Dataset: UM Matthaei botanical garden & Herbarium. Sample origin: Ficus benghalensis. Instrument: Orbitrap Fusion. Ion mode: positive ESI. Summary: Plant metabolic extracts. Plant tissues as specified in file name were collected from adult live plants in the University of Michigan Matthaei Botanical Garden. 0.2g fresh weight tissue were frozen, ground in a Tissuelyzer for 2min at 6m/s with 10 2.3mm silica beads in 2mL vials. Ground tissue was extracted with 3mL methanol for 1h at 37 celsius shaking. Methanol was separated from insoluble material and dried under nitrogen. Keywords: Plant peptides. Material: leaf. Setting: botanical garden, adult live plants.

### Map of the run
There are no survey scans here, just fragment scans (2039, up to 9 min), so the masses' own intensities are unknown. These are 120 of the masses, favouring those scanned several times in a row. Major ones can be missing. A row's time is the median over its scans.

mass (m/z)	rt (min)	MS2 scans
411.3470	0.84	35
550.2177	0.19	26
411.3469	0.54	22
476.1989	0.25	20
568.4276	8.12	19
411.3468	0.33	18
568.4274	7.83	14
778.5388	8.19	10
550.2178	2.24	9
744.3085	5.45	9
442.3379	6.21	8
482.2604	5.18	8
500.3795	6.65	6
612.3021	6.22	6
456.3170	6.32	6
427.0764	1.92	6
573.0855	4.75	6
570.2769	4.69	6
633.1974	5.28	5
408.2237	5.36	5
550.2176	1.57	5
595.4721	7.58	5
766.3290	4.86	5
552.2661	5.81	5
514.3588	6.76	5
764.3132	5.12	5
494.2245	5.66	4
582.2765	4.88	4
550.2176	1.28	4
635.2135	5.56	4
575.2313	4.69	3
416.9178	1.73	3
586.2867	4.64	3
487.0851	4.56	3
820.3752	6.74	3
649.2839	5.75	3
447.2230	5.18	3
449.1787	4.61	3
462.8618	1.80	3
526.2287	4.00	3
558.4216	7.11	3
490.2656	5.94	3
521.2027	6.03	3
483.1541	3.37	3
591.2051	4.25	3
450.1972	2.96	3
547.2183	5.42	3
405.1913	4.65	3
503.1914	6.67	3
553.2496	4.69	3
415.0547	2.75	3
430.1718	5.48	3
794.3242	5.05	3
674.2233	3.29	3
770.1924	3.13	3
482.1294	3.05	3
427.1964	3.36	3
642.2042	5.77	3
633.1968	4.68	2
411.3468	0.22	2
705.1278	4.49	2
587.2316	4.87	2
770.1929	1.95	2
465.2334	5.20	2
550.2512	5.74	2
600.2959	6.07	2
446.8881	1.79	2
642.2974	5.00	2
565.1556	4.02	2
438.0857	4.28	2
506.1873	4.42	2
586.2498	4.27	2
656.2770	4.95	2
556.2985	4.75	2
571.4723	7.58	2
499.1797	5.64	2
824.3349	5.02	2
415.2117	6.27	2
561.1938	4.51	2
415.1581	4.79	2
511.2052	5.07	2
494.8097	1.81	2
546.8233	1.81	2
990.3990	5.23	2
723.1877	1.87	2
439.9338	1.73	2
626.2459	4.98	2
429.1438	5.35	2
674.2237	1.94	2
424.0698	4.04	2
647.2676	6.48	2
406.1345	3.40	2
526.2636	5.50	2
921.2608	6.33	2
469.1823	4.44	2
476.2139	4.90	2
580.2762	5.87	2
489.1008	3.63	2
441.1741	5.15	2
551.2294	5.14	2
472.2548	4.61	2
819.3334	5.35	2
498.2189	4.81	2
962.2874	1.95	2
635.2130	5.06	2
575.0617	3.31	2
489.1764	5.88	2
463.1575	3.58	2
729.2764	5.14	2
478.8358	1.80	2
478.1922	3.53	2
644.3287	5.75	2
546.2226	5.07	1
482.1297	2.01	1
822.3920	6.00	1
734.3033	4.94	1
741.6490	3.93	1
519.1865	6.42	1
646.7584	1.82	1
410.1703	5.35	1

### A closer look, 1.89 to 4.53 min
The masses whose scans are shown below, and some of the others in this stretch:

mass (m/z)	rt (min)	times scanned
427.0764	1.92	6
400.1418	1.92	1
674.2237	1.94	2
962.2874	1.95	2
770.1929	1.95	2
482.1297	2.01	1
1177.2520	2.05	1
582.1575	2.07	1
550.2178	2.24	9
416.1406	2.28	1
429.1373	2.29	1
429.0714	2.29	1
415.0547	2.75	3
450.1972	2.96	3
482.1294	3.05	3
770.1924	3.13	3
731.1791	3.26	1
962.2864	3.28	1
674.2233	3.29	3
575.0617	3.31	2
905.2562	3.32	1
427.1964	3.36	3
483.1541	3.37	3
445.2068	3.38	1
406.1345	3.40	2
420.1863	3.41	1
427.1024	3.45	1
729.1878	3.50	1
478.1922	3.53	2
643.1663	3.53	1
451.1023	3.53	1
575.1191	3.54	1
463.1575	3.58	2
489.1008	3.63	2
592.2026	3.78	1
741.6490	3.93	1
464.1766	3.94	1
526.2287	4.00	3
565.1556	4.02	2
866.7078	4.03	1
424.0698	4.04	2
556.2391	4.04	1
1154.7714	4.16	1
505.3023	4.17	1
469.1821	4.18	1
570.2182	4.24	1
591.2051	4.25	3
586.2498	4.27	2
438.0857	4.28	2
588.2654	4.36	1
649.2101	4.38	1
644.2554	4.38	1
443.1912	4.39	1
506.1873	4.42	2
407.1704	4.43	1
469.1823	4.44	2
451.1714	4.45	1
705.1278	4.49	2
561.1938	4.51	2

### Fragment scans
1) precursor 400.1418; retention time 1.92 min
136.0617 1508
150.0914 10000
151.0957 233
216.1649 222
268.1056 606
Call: Fragments with one fitting formula: 150.0914 C9H12NO+, 136.0617 C5H6N5+. Commonly read as 136.0617 (protonated adenine), though other structures fit. No formula scored well. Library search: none.

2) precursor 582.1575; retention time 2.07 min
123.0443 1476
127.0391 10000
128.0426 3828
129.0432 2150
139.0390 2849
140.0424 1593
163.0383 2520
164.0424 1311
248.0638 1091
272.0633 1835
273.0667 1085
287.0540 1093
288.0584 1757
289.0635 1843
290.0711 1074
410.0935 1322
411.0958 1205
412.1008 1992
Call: Fragments with one fitting formula: 139.0390 C7H7O3+, 127.0391 C6H7O3+, 123.0443 C7H7O2+. No formula scored well. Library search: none.

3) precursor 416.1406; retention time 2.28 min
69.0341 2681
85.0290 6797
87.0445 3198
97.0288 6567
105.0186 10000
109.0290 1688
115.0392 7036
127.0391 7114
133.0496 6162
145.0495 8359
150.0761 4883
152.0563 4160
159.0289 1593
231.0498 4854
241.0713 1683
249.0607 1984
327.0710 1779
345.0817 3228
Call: Composition C14H26NO13+; not identified further.
Peak assignments:
  69.0341 C4H5O+
  85.0290 C4H5O2+
  87.0445 C4H7O2+
  97.0288 C5H5O2+
  105.0186 C3H5O4+
  109.0290 C6H5O2+
  115.0392 C5H7O3+
  127.0391 C6H7O3+
  133.0496 C5H9O4+
  145.0495 C6H9O4+
  150.0761 C5H12NO4+
  152.0563 C4H10NO5+
  159.0289 C6H7O5+
  241.0713 C11H13O6+
  249.0607 C9H13O8+ (loss of C5H13NO5)
  327.0710 C14H15O9+
  345.0817 C14H17O10+

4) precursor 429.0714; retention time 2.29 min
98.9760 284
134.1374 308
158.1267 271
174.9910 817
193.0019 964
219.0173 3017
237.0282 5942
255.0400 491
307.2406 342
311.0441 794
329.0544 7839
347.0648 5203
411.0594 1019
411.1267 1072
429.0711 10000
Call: Best formula C16H9FN8O6 as [M+H]+; not identified further.
Peak assignments:
  193.0019 C5H4FNO6+•
  411.0594 C16H8FN8O5+ (loss of H2O)
  429.0711 precursor

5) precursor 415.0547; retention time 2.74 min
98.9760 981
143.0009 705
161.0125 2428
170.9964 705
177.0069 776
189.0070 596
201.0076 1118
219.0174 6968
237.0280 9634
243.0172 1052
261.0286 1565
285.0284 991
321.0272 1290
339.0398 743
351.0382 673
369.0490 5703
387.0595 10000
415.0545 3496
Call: Likely metal adduct ion.

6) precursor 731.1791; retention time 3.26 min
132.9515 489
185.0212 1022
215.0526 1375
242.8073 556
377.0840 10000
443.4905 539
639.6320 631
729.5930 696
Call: Composition C32H36NaO18+; not identified further. Class: Organooxygen compounds.
Peak assignments:
  185.0212 C9H6NaO3+
  215.0526 C7H12NaO6+
  377.0840 C16H18NaO9+

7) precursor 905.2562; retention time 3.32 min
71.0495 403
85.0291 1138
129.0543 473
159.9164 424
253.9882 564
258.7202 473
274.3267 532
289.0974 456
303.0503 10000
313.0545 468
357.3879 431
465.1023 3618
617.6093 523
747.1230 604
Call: Likely formula C38H48O25 ([M+H]+, ion C38H49O25+). Class: Flavonoids.
Peak assignments:
  71.0495 C4H7O+
  85.0291 C4H5O2+
  129.0543 C6H9O3+
  303.0503 C15H11O7+
  465.1023 C21H21O12+

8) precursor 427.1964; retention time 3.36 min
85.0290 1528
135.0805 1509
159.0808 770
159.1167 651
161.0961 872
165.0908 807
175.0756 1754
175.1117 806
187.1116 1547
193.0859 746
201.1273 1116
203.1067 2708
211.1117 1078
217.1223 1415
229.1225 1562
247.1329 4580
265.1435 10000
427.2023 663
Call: Likely formula C21H30O9 ([M+H]+, ion C21H31O9+).
Peak assignments:
  85.0290 C4H5O2+
  135.0805 C9H11O+
  159.0808 C11H11O+
  159.1167 C12H15+
  161.0961 C11H13O+
  165.0908 C10H13O2+
  175.0756 C11H11O2+
  175.1117 C12H15O+
  187.1116 C13H15O+
  193.0859 C11H13O3+
  201.1273 C14H17O+
  203.1067 C13H15O2+
  211.1117 C15H15O+
  217.1223 C14H17O2+
  229.1225 C15H17O2+ (loss of C6H14O7)
  247.1329 C15H19O3+ (loss of C6H12O6)
  265.1435 C15H21O4+ (loss of C6H10O5)

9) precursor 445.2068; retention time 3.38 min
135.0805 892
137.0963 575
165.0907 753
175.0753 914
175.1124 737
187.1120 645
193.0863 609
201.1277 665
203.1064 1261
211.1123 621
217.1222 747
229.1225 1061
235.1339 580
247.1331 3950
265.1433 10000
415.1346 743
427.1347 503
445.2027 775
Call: Likely formula C21H32O10 ([M+H]+, ion C21H33O10+). Class: Prenol lipids.
Ranked candidates for C21H32O10 [M+H]+:
  dihydrophaseic acid 4-O-glucoside, CC(C=CC1(O)C2(C)COC1(C)CC(OC1OC(CO)C(O)C(O)C1O)C2)=CC(=O)O: 45%
  CC1C2(OC3OC(CO)C(O)C(O)C3O)CC34CC(=O)OC3(CC(O)C4C)C1(C)CO2: 5%
  none of these: 50%
Peak assignments:
  135.0805 C9H11O+
  137.0963 C9H13O+
  165.0907 C10H13O2+
  175.0753 C11H11O2+
  175.1124 C12H15O+
  187.1120 C13H15O+
  193.0863 C11H13O3+
  201.1277 C14H17O+
  203.1064 C13H15O2+
  211.1123 C15H15O+
  217.1222 C14H17O2+
  229.1225 C15H17O2+
  235.1339 C14H19O3+
  247.1331 C15H19O3+ (loss of C6H14O7)
  265.1433 C15H21O4+ (loss of C6H12O6)
  445.2027 precursor

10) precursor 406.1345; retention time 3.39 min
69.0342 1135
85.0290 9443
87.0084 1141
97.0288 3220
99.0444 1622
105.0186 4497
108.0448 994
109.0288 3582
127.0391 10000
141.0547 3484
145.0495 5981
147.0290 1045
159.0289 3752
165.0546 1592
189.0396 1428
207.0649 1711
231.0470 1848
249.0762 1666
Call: Likely formula C16H20O11 ([M+NH4]+, ion C16H24NO11+). Class: Organooxygen compounds.
Ranked candidates for C16H20O11 [M+NH4]+:
  COc1cc(OC2OC(COC(=O)CC(=O)O)C(O)C(O)C2O)ccc1O (in silico): 13%
  none of these: 87%
Peak assignments:
  69.0342 C4H5O+
  85.0290 C4H5O2+
  87.0084 C3H3O3+
  97.0288 C5H5O2+
  99.0444 C5H7O2+
  105.0186 C3H5O4+
  109.0288 C6H5O2+
  127.0391 C6H7O3+
  141.0547 C7H9O3+
  145.0495 C6H9O4+
  147.0290 C5H7O5+
  159.0289 C6H7O5+
  165.0546 C9H9O3+
  189.0396 C7H9O6+
  207.0649 C11H11O4+ (loss of C5H13NO7)
  249.0762 C13H13O5+

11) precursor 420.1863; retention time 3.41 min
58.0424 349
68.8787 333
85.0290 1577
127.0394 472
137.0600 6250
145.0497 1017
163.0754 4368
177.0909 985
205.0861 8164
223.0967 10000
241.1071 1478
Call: Likely formula C18H26O10 ([M+NH4]+, ion C18H30NO10+).
Peak assignments:
  85.0290 C4H5O2+
  127.0394 C6H7O3+
  137.0600 C8H9O2+
  145.0497 C6H9O4+
  163.0754 C10H11O2+
  177.0909 C11H13O2+
  205.0861 C12H13O3+
  223.0967 C12H15O4+ (loss of C6H15NO6)
  241.1071 C12H17O5+ (loss of C6H13NO5)

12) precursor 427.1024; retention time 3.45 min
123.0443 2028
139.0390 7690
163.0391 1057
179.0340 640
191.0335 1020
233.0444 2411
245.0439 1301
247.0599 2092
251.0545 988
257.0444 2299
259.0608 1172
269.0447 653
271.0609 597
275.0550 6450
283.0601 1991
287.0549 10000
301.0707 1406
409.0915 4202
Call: Likely formula C22H18O9 ([M+H]+, ion C22H19O9+).
Peak assignments:
  123.0443 C7H7O2+
  139.0390 C7H7O3+
  163.0391 C9H7O3+
  179.0340 C9H7O4+
  191.0335 C10H7O4+
  233.0444 C12H9O5+ (loss of C10H10O4)
  245.0439 C13H9O5+ (loss of C9H10O4)
  247.0599 C13H11O5+ (loss of C9H8O4)
  251.0545 C12H11O6+ (loss of C10H8O3)
  257.0444 C14H9O5+ (loss of C8H10O4)
  259.0608 C14H11O5+ (loss of C8H8O4)
  269.0447 C15H9O5+ (loss of C7H10O4)
  271.0609 C15H11O5+ (loss of C7H8O4)
  275.0550 C14H11O6+ (loss of C8H8O3)
  283.0601 C16H11O5+ (loss of C6H8O4)
  287.0549 C15H11O6+ (loss of C7H8O3)
  301.0707 C16H13O6+ (loss of C6H6O3)
  409.0915 C22H17O8+ (loss of H2O)

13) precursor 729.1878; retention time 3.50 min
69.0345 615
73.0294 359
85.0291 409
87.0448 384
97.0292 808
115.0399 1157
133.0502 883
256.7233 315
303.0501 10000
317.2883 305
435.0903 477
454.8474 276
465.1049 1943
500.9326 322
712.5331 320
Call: Likely formula C31H36O20 ([M+H]+, ion C31H37O20+). Class: Flavonoids.
Ranked candidates for C31H36O20 [M+H]+:
  O=c1c(OC2OCC(O)C(O)C2OC2OCC(O)C(O)C2O)c(-c2ccc(O)c(O)c2)oc2cc(OC3OC(CO)C(O)C(O)C3O)cc(O)c12 (in silico): 14%
  Primflaside, O=c1c(OC2OC(CO)C(OC3OC(CO)C(O)C3OC3OCC(O)C(O)C3O)C(O)C2O)c(-c2ccc(O)c(O)c2)oc2cc(O)cc(O)c12: 6%
  O=c1c(OC2OCC(O)C(O)C2O)c(-c2ccc(O)c(O)c2)oc2cc(OC3OC(CO)C(O)C(O)C3OC3OCC(O)C(O)C3O)cc(O)c12: 5%
  O=c1c(OC2OC(CO)C(O)C2OC2OC(CO)C(O)C(O)C2OC2OCC(O)C(O)C2O)c(-c2ccc(O)c(O)c2)oc2cc(O)cc(O)c12 (in silico): 3%
  none of these: 72%
Peak assignments:
  69.0345 C4H5O+
  85.0291 C4H5O2+
  97.0292 C5H5O2+
  115.0399 C5H7O3+
  133.0502 C5H9O4+
  303.0501 C15H11O7+

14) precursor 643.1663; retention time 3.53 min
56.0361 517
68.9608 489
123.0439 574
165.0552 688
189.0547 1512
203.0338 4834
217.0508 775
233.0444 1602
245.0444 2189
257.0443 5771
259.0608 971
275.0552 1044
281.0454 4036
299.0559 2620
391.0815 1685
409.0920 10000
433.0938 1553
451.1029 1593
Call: Likely formula C31H30O15 ([M+H]+, ion C31H31O15+).
Peak assignments:
  123.0439 C7H7O2+
  165.0552 C9H9O3+
  189.0547 C11H9O3+
  203.0338 C11H7O4+
  233.0444 C12H9O5+
  245.0444 C13H9O5+
  257.0443 C14H9O5+
  259.0608 C14H11O5+
  275.0552 C14H11O6+
  281.0454 C16H9O5+
  299.0559 C16H11O6+
  391.0815 C22H15O7+
  409.0920 C22H17O8+
  451.1029 C24H19O9+ (loss of C7H12O6)

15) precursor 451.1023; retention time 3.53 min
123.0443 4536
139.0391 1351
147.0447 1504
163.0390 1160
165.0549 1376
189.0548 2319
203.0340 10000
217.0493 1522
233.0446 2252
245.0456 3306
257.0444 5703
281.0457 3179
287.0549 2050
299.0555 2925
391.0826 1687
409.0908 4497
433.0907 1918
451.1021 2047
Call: Composition C24H19O9+; not identified further.
Peak assignments:
  123.0443 C7H7O2+
  139.0391 C7H7O3+
  147.0447 C9H7O2+
  163.0390 C9H7O3+
  165.0549 C9H9O3+
  189.0548 C11H9O3+
  203.0340 C11H7O4+
  217.0493 C12H9O4+
  233.0446 C12H9O5+
  245.0456 C13H9O5+
  257.0444 C14H9O5+ (loss of C10H10O4)
  281.0457 C16H9O5+ (loss of C8H10O4)
  287.0549 C15H11O6+ (loss of C9H8O3)
  299.0555 C16H11O6+ (loss of C8H8O3)
  391.0826 C22H15O7+ (loss of C2H4O2)
  451.1021 precursor

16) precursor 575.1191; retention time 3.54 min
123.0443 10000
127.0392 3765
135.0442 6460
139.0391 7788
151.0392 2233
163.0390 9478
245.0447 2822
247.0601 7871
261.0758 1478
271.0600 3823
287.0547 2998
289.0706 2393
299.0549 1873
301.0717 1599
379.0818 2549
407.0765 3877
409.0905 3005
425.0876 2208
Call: Likely formula C30H22O12 ([M+H]+, ion C30H23O12+). Class: Flavonoids.
Ranked candidates for C30H22O12 [M+H]+:
  O=C1Cc2c(O)cc3c(c2OC1c1ccc(O)c(O)c1)C1c2c(O)cc(O)cc2OC(c2ccc(O)c(O)c2)(O3)C1O (in silico): 13%
  O=C1Cc2c(O)cc(O)c(C3C(=O)C(c4ccc(O)c(O)c4)Oc4cc(O)cc(O)c43)c2OC1c1ccc(O)c(O)c1: 7%
  O=C1C(c2ccc(O)c(O)c2)Oc2cc(O)cc(O)c2C1C1C(=O)C(c2ccc(O)c(O)c2)Oc2cc(O)cc(O)c21: 6%
  none of these: 74%
Peak assignments:
  123.0443 C7H7O2+
  127.0392 C6H7O3+
  135.0442 C8H7O2+
  139.0391 C7H7O3+
  151.0392 C8H7O3+
  163.0390 C9H7O3+
  245.0447 C13H9O5+
  247.0601 C13H11O5+
  261.0758 C14H13O5+
  271.0600 C15H11O5+
  287.0547 C15H11O6+
  289.0706 C15H13O6+
  299.0549 C16H11O6+
  301.0717 C16H13O6+
  379.0818 C21H15O7+ (loss of C9H8O5)
  407.0765 C22H15O8+ (loss of C8H8O4)
  425.0876 C22H17O9+ (loss of C8H6O3)

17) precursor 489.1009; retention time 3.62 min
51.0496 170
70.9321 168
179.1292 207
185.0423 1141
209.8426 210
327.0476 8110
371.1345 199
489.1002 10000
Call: Composition C21H22NaO12+; not identified further.
Peak assignments:
  185.0423 C6H10NaO5+
  327.0476 C15H12NaO7+ (loss of C6H10O5)
  489.1002 precursor

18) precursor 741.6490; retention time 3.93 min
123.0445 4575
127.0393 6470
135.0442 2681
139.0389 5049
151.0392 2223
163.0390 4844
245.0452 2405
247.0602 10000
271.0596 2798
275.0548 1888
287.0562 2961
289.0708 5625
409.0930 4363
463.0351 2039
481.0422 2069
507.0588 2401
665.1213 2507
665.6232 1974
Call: Fragments with one fitting formula: 139.0389 C7H7O3+, 127.0393 C6H7O3+, 123.0445 C7H7O2+. No formula scored well. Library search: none.

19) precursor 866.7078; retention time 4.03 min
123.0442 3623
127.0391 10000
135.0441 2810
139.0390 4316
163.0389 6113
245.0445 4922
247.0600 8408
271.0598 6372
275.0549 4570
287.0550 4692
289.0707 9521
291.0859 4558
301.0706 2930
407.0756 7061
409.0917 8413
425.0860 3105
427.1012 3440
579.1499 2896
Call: Fragments with one fitting formula: 139.0390 C7H7O3+, 127.0391 C6H7O3+, 123.0442 C7H7O2+. No formula scored well. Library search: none.

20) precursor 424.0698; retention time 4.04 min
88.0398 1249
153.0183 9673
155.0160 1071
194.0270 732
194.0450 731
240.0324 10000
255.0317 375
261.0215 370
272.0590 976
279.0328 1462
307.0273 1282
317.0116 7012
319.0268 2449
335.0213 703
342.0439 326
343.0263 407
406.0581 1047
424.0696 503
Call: Likely formula C18H17NO9S ([M+H]+, ion C18H18NO9S+).
Ranked candidates for C18H17NO9S [M+H]+:
  NC(CSc1c(C2Oc3cc(O)cc(O)c3C(=O)C2O)ccc(O)c1O)C(=O)O (in silico): 11%
  NC(CSc1cc(C2Oc3cc(O)cc(O)c3C(=O)C2O)cc(O)c1O)C(=O)O (in silico): 3%
  none of these: 86%
Peak assignments:
  88.0398 C3H6NO2+
  153.0183 C7H5O4+
  155.0160 C7H7O2S+
  194.0270 C9H8NO2S+
  194.0450 C9H8NO4+
  240.0324 C10H10NO4S+ (loss of C8H8O5)
  272.0590 C11H14NO5S+ (loss of C7H4O4)
  279.0328 C13H11O5S+ (loss of C5H7NO4)
  307.0273 C14H11O6S+ (loss of C4H7NO3)
  317.0116 C15H9O6S+ (loss of C3H9NO3)
  319.0268 C15H11O6S+ (loss of C3H7NO3)
  424.0696 precursor

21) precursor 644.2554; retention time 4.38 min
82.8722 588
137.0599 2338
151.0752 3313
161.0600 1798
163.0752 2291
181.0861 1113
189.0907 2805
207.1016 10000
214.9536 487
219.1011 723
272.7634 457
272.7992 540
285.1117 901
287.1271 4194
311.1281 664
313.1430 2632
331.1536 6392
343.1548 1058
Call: Tentative composition C29H42NO15+. This scan alone may not settle the call.
Peak assignments:
  137.0599 C8H9O2+
  151.0752 C9H11O2+
  161.0600 C10H9O2+
  163.0752 C10H11O2+
  181.0861 C10H13O3+
  189.0907 C12H13O2+
  207.1016 C12H15O3+
  219.1011 C13H15O3+
  285.1117 C17H17O4+
  311.1281 C19H19O4+
  313.1430 C19H21O4+
  331.1536 C19H23O5+
  343.1548 C20H23O5+

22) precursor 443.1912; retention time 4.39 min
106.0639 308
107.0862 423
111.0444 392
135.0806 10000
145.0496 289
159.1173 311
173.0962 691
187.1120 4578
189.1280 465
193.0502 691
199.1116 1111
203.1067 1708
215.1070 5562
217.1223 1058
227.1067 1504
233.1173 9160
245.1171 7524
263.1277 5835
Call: Likely formula C21H30O10 ([M+H]+, ion C21H31O10+). Class: Prenol lipids.
Ranked candidates for C21H30O10 [M+H]+:
  CC(C=CC1(O)C(C)=CC(=O)CC1(C)COC1OC(CO)C(O)C(O)C1O)=CC(=O)O: 8%
  CC(C=CC1(O)C(COC2OC(CO)C(O)C(O)C2O)=CC(=O)CC1(C)C)=CC(=O)O: 5%
  none of these: 87%
Peak assignments:
  107.0862 C8H11+
  135.0806 C9H11O+
  173.0962 C12H13O+
  187.1120 C13H15O+
  189.1280 C13H17O+
  193.0502 C10H9O4+
  199.1116 C14H15O+
  203.1067 C13H15O2+
  215.1070 C14H15O2+
  217.1223 C14H17O2+
  227.1067 C15H15O2+
  233.1173 C14H17O3+
  245.1171 C15H17O3+ (loss of C6H14O7)
  263.1277 C15H19O4+ (loss of C6H12O6)

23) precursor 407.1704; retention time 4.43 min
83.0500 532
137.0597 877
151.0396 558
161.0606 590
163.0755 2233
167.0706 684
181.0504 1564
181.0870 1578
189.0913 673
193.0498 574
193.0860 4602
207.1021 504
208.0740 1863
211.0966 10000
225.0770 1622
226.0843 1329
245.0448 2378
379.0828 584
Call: [M+H]+ of C21H26O8; a weak lead is COc1cc(CCCO)ccc1OC(CO)C(=O)c1cc(OC)c(O)c(OC)c1 or something close to it.
Ranked candidates for C21H26O8 [M+H]+:
  COc1cc(CCCO)ccc1OC(CO)C(=O)c1cc(OC)c(O)c(OC)c1: 26%
  none of these: 74%
Peak assignments:
  83.0500 C5H7O+
  137.0597 C8H9O2+
  151.0396 C8H7O3+
  161.0606 C10H9O2+
  163.0755 C10H11O2+
  167.0706 C9H11O3+
  181.0504 C9H9O4+
  181.0870 C10H13O3+
  189.0913 C12H13O2+
  193.0498 C10H9O4+
  193.0860 C11H13O3+
  207.1021 C12H15O3+
  208.0740 C11H12O4+•
  211.0966 C11H15O4+ (loss of C10H12O4)
  225.0770 C11H13O5+ (loss of C10H14O3)
  226.0843 C11H14O5+•
  245.0448 C13H9O5+ (loss of C8H18O3)

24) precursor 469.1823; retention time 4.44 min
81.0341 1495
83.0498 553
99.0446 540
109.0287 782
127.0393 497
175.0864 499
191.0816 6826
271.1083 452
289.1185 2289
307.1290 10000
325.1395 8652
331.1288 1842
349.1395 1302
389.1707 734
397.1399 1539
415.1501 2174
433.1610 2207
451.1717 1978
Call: Tentative composition C21H29N2O10+.
Peak assignments:
  81.0341 C5H5O+
  83.0498 C5H7O+
  99.0446 C5H7O2+
  109.0287 C6H5O2+
  127.0393 C6H7O3+
  175.0864 C10H11N2O+
  191.0816 C10H11N2O2+
  271.1083 C15H15N2O3+ (loss of C6H14O7)
  289.1185 C15H17N2O4+ (loss of C6H12O6)
  307.1290 C15H19N2O5+ (loss of C6H10O5)
  325.1395 C15H21N2O6+ (loss of C6H8O4)
  331.1288 C17H19N2O5+ (loss of C4H10O5)
  349.1395 C17H21N2O6+ (loss of C4H8O4)
  389.1707 C20H25N2O6+ (loss of CH4O4)
  397.1399 C21H21N2O6+
  415.1501 C21H23N2O7+ (loss of 3 H2O)
  433.1610 C21H25N2O8+ (loss of 2 H2O)
  451.1717 C21H27N2O9+ (loss of H2O)

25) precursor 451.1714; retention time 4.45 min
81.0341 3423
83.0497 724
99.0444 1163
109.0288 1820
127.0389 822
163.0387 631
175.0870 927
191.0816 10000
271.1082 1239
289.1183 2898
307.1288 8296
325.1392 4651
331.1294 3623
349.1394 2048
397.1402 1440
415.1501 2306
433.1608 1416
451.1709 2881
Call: Tentative composition C21H27N2O9+. Another ion of the same compound would help confirm this.
Peak assignments:
  81.0341 C5H5O+
  83.0497 C5H7O+
  99.0444 C5H7O2+
  109.0288 C6H5O2+
  127.0389 C6H7O3+
  163.0387 C9H7O3+
  175.0870 C10H11N2O+
  191.0816 C10H11N2O2+
  271.1082 C15H15N2O3+ (loss of C6H12O6)
  289.1183 C15H17N2O4+ (loss of C6H10O5)
  307.1288 C15H19N2O5+ (loss of C6H8O4)
  325.1392 C15H21N2O6+ (loss of C6H6O3)
  331.1294 C17H19N2O5+ (loss of C4H8O4)
  349.1394 C17H21N2O6+ (loss of C4H6O3)
  397.1402 C21H21N2O6+ (loss of 3 H2O)
  415.1501 C21H23N2O7+ (loss of 2 H2O)
  433.1608 C21H25N2O8+ (loss of H2O)
  451.1709 precursor

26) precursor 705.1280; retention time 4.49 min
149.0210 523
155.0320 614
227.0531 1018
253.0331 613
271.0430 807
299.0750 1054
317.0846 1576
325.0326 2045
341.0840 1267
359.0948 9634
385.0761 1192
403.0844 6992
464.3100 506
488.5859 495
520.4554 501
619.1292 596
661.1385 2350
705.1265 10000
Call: Likely formula C29H30O19 ([M+Na]+, ion C29H30NaO19+). Class: Flavonoids.
Peak assignments:
  149.0210 C6H6NaO3+
  155.0320 C5H8NaO4+
  227.0531 C8H12NaO6+
  253.0331 C9H10NaO7+
  271.0430 C9H12NaO8+
  299.0750 C11H16NaO8+
  317.0846 C11H18NaO9+
  325.0326 C15H10NaO7+
  341.0840 C13H18NaO9+
  359.0948 C13H20NaO10+
  385.0761 C16H17O11+
  403.0844 C14H20NaO12+
  661.1385 C28H30NaO17+ (loss of CO2)
  705.1265 precursor

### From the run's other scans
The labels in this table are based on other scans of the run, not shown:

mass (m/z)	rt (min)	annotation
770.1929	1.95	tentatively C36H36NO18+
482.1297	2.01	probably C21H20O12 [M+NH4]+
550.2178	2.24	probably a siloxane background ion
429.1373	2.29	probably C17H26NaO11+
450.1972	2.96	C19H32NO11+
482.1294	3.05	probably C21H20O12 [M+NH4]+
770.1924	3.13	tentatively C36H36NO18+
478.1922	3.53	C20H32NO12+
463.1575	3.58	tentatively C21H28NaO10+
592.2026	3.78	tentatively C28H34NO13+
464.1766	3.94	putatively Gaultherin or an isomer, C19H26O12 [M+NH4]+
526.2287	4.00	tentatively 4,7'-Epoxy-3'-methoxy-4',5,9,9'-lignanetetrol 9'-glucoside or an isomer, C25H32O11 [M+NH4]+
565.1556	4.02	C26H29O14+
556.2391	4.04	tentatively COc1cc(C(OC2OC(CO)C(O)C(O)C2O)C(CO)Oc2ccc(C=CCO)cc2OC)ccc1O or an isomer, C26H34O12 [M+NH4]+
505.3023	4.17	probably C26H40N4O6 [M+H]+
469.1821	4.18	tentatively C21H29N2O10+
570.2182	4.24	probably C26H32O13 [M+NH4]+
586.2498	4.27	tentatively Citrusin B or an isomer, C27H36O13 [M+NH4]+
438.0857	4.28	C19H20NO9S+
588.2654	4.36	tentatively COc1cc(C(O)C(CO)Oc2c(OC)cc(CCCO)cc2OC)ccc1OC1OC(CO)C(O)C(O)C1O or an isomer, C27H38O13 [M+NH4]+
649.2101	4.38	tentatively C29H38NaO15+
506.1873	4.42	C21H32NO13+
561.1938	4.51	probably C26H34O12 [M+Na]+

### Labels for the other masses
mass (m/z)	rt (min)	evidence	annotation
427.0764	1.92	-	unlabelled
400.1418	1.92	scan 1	unlabelled
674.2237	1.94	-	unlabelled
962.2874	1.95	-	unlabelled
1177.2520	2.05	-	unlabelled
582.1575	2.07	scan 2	unlabelled
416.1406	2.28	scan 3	C14H26NO13+
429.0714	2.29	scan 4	probably C16H9FN8O6 [M+H]+
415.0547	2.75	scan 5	probably a metal adduct ion
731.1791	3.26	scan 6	C32H36NaO18+
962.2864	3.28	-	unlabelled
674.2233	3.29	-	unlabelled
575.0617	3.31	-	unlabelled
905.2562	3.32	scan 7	probably C38H48O25 [M+H]+
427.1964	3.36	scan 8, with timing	probably [M+H-H2O]+ of the molecule that gives 445.2068 (C21H32O10)
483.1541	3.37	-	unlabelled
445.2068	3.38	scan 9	probably C21H32O10 [M+H]+
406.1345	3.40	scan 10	probably C16H20O11 [M+NH4]+
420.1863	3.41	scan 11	probably C18H26O10 [M+NH4]+
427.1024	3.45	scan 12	probably C22H18O9 [M+H]+
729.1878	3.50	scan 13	probably C31H36O20 [M+H]+
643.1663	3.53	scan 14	probably C31H30O15 [M+H]+
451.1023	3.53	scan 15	C24H19O9+
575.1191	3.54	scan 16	probably C30H22O12 [M+H]+
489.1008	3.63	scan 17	C21H22NaO12+
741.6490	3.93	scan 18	unlabelled
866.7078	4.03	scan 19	unlabelled
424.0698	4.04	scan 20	probably C18H17NO9S [M+H]+
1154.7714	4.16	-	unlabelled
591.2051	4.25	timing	probably [M+Na]+ of the molecule that gives 586.2498 (tentatively Citrusin B or an isomer)
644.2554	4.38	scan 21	tentatively C29H42NO15+
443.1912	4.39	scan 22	probably C21H30O10 [M+H]+
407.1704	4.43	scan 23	tentatively COc1cc(CCCO)ccc1OC(CO)C(=O)c1cc(OC)c(O)c(OC)c1 or an isomer, C21H26O8 [M+H]+
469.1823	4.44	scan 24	tentatively C21H29N2O10+
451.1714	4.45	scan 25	tentatively C21H27N2O9+
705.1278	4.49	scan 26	probably C29H30O19 [M+Na]+

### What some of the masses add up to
- At 3.38 min, 2 masses probably come from one molecule, C21H32O10: 445.2068 [M+H]+ and 427.1964 [M+H-H2O]+.
- At 4.27 min, 2 masses probably come from one molecule, tentatively Citrusin B or an isomer (C27H36O13): 586.2498 [M+NH4]+ and 591.2051 [M+Na]+.